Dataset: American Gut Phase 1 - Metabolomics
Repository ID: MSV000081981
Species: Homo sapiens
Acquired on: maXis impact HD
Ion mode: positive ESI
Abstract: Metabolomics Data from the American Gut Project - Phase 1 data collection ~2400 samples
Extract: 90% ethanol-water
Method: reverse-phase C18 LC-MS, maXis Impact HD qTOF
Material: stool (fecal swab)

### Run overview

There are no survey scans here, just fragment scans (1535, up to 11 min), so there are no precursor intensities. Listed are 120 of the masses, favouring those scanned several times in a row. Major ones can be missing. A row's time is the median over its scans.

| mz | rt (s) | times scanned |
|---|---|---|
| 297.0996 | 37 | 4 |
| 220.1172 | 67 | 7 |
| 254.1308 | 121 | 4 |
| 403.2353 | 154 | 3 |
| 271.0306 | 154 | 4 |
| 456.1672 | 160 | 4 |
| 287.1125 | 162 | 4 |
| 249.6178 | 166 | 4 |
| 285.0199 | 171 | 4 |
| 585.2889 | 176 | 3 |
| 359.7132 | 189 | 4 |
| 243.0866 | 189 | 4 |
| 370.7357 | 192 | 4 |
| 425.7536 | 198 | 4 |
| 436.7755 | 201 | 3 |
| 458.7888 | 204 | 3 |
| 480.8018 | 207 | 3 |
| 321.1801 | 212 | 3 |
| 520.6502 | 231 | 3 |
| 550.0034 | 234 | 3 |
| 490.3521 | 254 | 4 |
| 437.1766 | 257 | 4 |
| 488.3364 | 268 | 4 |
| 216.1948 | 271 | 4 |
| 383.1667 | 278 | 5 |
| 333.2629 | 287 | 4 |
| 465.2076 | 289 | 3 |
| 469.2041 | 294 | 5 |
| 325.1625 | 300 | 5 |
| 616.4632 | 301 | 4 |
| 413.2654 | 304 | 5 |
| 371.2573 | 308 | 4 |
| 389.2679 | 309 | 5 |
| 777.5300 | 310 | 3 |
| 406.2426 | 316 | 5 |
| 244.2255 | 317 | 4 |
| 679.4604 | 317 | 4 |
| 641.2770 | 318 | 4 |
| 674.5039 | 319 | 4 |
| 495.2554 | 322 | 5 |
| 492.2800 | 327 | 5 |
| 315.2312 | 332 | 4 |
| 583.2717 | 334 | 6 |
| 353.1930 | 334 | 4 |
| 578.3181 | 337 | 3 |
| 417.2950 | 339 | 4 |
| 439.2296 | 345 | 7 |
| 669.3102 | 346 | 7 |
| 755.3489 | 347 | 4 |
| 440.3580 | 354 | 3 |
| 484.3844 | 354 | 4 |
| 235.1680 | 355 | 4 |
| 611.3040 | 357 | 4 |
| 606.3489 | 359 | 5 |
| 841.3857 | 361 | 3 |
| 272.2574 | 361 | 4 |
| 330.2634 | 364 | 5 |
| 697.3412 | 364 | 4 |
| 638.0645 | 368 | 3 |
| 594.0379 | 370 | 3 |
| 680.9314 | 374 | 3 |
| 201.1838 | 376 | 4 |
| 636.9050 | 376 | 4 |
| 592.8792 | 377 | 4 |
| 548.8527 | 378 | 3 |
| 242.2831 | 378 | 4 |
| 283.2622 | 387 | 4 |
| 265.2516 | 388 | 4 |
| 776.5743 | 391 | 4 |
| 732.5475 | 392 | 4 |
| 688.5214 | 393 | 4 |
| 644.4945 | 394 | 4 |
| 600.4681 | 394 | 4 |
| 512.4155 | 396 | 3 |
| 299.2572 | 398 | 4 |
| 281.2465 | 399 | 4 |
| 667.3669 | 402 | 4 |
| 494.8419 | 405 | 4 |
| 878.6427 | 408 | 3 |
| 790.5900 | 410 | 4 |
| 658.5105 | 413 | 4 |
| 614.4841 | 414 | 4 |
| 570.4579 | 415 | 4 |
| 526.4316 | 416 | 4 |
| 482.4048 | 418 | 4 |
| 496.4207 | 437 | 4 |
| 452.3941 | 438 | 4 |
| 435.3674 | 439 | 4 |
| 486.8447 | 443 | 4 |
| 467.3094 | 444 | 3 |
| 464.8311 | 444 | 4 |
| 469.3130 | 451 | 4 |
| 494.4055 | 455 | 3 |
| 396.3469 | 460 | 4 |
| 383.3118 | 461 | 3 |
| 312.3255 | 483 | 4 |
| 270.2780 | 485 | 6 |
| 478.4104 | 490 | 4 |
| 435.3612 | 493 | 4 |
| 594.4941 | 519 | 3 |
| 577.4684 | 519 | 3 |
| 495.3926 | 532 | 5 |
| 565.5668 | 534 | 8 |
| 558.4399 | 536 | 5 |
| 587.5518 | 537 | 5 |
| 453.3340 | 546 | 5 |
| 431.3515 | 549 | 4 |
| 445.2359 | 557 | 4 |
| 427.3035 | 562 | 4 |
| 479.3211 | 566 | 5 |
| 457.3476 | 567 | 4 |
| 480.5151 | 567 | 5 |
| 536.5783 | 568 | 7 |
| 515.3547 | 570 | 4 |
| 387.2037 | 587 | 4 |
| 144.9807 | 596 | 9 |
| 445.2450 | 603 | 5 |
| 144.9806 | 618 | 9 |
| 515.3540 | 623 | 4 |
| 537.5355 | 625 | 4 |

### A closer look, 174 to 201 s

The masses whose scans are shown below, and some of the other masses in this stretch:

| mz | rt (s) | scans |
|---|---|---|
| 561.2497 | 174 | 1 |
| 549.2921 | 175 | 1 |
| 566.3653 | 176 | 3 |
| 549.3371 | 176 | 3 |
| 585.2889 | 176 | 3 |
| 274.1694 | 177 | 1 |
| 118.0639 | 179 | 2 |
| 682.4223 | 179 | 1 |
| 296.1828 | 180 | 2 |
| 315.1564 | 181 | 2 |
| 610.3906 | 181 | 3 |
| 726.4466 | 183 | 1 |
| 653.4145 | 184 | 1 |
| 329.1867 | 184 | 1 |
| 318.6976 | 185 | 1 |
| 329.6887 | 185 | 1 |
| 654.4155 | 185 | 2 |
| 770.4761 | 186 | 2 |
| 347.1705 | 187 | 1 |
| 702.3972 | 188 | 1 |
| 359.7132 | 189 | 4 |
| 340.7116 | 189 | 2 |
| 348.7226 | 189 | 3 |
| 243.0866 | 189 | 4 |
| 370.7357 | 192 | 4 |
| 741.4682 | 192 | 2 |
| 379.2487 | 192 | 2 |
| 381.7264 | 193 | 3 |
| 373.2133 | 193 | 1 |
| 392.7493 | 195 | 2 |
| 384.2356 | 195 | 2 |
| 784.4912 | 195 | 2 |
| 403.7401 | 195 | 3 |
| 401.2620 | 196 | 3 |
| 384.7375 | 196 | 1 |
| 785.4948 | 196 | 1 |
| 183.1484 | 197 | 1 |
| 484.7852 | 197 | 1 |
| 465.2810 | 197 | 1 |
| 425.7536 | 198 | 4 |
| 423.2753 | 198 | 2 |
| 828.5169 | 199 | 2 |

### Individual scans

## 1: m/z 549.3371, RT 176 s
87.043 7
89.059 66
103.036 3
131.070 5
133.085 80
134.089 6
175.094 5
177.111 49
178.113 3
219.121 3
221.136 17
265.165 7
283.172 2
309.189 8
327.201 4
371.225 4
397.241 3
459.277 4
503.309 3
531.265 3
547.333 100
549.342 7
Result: By mass alone: 89.059 C4H9O2+, 87.043 C4H7O2+. Possible markers: 89.059 (polyethylene glycol unit).

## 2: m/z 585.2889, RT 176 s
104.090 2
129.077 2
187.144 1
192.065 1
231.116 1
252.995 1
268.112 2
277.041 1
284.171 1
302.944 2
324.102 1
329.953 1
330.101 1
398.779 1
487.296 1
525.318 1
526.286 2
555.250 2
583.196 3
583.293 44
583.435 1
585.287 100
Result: Ion formula probably C24H50KO13+. This scan alone may not settle the call.

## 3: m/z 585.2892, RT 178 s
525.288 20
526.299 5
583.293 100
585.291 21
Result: Ion formula probably C24H50KO13+. Another ion of the same compound would help confirm this. Some main peaks are unassigned, so the spectrum may be mixed.

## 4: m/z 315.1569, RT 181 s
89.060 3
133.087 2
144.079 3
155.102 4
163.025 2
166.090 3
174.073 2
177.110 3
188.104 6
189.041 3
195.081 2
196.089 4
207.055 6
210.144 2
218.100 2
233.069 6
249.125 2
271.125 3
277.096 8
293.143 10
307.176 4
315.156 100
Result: Ion formula probably C19H23O4+. This scan alone may not settle the call.

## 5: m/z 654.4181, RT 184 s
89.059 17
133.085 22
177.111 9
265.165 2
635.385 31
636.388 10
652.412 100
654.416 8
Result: [M+NH4]+ of C28H58O15; best candidate, uncertain: HO-PEG14-OH, OCCOCCOCCOCCOCCOCCOCCOCCOCCOCCOCCOCCOCCOCCO. What was isolated is the M+2 isotope of that ion. (p = 0.65)

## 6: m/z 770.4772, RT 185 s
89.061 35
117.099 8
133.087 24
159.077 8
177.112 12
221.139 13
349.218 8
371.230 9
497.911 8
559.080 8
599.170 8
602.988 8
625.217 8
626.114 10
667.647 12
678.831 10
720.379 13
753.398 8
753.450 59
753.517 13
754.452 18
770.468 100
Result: Mass differences fit NH3 to 753.450. By mass alone: 89.061 C4H9O2+. Possible markers: 89.061 (polyethylene glycol unit).

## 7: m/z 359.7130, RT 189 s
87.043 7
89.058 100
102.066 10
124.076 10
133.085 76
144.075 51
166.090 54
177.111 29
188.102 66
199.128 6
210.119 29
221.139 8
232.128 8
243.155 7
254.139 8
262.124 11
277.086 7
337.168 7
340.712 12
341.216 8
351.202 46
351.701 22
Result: By mass alone: 124.076 C7H10NO+, 87.043 C4H7O2+.

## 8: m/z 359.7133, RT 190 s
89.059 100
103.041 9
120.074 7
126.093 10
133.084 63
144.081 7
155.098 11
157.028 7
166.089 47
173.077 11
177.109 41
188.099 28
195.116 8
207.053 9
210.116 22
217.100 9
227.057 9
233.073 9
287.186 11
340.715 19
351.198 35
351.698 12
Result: By mass alone: 144.081 C10H10N+, 89.059 C4H9O2+. Possible markers: 89.059 (polyethylene glycol unit).

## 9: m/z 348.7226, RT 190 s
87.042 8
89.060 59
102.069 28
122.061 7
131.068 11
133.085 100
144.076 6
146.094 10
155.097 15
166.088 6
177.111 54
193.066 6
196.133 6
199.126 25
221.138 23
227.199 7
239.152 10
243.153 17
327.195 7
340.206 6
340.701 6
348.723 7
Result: By mass alone: 144.076 C5H10N3O2+, 89.060 C4H9O2+. Possible markers: 89.060 (polyethylene glycol unit).

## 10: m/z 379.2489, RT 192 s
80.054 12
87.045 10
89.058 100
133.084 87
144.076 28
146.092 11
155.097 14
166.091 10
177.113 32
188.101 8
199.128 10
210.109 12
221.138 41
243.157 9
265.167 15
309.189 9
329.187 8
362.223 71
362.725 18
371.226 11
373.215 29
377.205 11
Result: Ion formula probably C22H35O5+. This scan alone may not settle the call. Some main peaks are unassigned, so the spectrum may be mixed.

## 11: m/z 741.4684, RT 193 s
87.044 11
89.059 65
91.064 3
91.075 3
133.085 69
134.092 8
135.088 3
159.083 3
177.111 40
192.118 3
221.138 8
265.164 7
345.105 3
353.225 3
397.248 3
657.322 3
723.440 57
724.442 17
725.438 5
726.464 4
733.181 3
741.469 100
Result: By mass alone: 89.059 C4H9O2+, 87.044 C4H7O2+. Possible markers: 89.059 (polyethylene glycol unit).

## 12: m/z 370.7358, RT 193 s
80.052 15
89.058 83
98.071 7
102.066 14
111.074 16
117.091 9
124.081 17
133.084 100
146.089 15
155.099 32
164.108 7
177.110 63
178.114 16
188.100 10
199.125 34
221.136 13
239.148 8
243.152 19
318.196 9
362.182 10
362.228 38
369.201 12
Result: By mass alone: 117.091 C6H13O2+.

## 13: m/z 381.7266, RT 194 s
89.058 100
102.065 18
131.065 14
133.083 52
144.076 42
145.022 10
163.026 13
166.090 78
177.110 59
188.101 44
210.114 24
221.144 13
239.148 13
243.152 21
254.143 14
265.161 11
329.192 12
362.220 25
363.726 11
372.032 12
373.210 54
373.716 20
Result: By mass alone: 144.076 C5H10N3O2+, 102.065 C3H8N3O+.

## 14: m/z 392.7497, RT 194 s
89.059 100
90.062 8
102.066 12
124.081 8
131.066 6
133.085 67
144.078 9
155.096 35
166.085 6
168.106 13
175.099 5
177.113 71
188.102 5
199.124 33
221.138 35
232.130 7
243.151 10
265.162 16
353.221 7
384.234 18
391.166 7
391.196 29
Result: By mass alone: 102.066 C3H8N3O+, 89.059 C4H9O2+. Possible markers: 89.059 (polyethylene glycol unit).

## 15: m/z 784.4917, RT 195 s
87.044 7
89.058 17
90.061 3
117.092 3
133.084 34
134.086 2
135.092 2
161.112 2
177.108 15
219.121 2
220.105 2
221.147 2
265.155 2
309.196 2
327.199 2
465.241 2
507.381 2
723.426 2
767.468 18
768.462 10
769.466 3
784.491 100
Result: Ion formula probably C34H74NO18+. This scan alone may not settle the call.

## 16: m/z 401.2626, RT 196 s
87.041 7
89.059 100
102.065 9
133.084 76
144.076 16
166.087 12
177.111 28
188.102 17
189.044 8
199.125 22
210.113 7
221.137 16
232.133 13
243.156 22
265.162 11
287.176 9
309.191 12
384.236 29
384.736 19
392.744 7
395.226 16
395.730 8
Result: Ion formula probably C20H37N2O6+. This scan alone may not settle the call.

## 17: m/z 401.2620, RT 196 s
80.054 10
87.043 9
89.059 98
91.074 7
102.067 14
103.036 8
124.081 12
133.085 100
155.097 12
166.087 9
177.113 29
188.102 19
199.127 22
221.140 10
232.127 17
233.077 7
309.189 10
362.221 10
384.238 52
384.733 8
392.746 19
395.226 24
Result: Ion formula probably C20H37N2O6+. This scan alone may not settle the call. (p = 0.69).
Fragment ions: 384.238: C20H34NO6+; 233.077: C8H13N2O6+; 221.140: C13H19NO2+•; 133.085: C6H13O3+; 91.074: C4H11O2+; 89.059: C4H9O2+; 87.043: C4H7O2+

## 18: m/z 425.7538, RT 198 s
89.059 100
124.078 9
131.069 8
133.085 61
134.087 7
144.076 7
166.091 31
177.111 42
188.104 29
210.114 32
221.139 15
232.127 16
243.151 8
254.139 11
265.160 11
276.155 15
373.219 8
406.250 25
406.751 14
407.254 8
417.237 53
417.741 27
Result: By mass alone: 144.076 C5H10N3O2+, 89.059 C4H9O2+. Possible markers: 89.059 (polyethylene glycol unit).

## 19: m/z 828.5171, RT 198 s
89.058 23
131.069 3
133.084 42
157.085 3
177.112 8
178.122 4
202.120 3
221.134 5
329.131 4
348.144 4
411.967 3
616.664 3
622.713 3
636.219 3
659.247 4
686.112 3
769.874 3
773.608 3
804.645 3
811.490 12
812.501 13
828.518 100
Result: Ion formula probably C36H78NO19+.

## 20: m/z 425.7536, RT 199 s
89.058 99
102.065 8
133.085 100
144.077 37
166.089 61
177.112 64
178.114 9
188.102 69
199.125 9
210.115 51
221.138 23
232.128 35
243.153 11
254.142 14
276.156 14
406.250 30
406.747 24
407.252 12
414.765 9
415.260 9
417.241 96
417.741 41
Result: By mass alone: 102.065 C3H8N3O+.

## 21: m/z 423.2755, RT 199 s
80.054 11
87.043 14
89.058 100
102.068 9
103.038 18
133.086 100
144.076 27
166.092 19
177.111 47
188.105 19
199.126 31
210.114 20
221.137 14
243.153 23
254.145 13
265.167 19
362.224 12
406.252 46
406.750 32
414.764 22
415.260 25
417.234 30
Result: By mass alone: 144.076 C5H10N3O2+, 103.038 C4H7O3+, 87.043 C4H7O2+.

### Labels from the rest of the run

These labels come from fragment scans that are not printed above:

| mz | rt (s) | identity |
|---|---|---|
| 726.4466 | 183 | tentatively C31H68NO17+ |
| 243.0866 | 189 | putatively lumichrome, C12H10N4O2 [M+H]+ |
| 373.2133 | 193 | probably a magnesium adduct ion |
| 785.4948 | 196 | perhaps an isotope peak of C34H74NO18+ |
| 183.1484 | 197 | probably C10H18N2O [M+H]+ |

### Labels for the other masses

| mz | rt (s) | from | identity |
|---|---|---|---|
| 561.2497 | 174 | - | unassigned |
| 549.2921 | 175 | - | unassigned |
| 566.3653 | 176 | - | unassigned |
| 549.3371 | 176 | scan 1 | unassigned |
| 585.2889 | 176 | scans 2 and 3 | tentatively C24H50KO13+ |
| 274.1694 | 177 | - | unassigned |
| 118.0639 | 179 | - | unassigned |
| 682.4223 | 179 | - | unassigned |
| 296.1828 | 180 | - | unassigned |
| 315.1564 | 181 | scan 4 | tentatively C19H23O4+ |
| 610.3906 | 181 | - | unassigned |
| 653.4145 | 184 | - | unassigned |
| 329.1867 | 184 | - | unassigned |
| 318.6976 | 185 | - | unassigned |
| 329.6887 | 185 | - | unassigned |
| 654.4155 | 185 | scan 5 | perhaps an isotope peak of C28H62NO15+ |
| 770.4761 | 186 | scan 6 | unassigned |
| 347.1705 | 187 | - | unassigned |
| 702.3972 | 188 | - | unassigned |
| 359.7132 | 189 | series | likely an ethoxylated polymer, one of a series 44.026 Da apart in neutral mass |
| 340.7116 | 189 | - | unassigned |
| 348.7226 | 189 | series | likely an ethoxylated polymer, one of a series 44.026 Da apart in neutral mass |
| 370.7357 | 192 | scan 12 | unassigned |
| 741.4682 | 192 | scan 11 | unassigned |
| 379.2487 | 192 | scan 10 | tentatively C22H35O5+ (the spectrum may be mixed), in a PEG-type series, so probably a contaminant |
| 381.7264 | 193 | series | likely an ethoxylated polymer, one of a series 44.026 Da apart in neutral mass |
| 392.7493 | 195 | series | likely an ethoxylated polymer, one of a series 44.026 Da apart in neutral mass |
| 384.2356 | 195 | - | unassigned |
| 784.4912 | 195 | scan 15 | tentatively C34H74NO18+ |
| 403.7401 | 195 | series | likely an ethoxylated polymer, one of a series 44.026 Da apart in neutral mass |
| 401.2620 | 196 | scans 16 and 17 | tentatively C20H37N2O6+ |
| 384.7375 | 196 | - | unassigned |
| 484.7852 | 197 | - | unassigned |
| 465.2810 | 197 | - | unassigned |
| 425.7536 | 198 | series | likely an ethoxylated polymer, one of a series 44.026 Da apart in neutral mass |
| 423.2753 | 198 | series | likely an ethoxylated polymer, one of a series 44.026 Da apart in neutral mass |
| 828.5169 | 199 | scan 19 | tentatively C36H78NO19+ |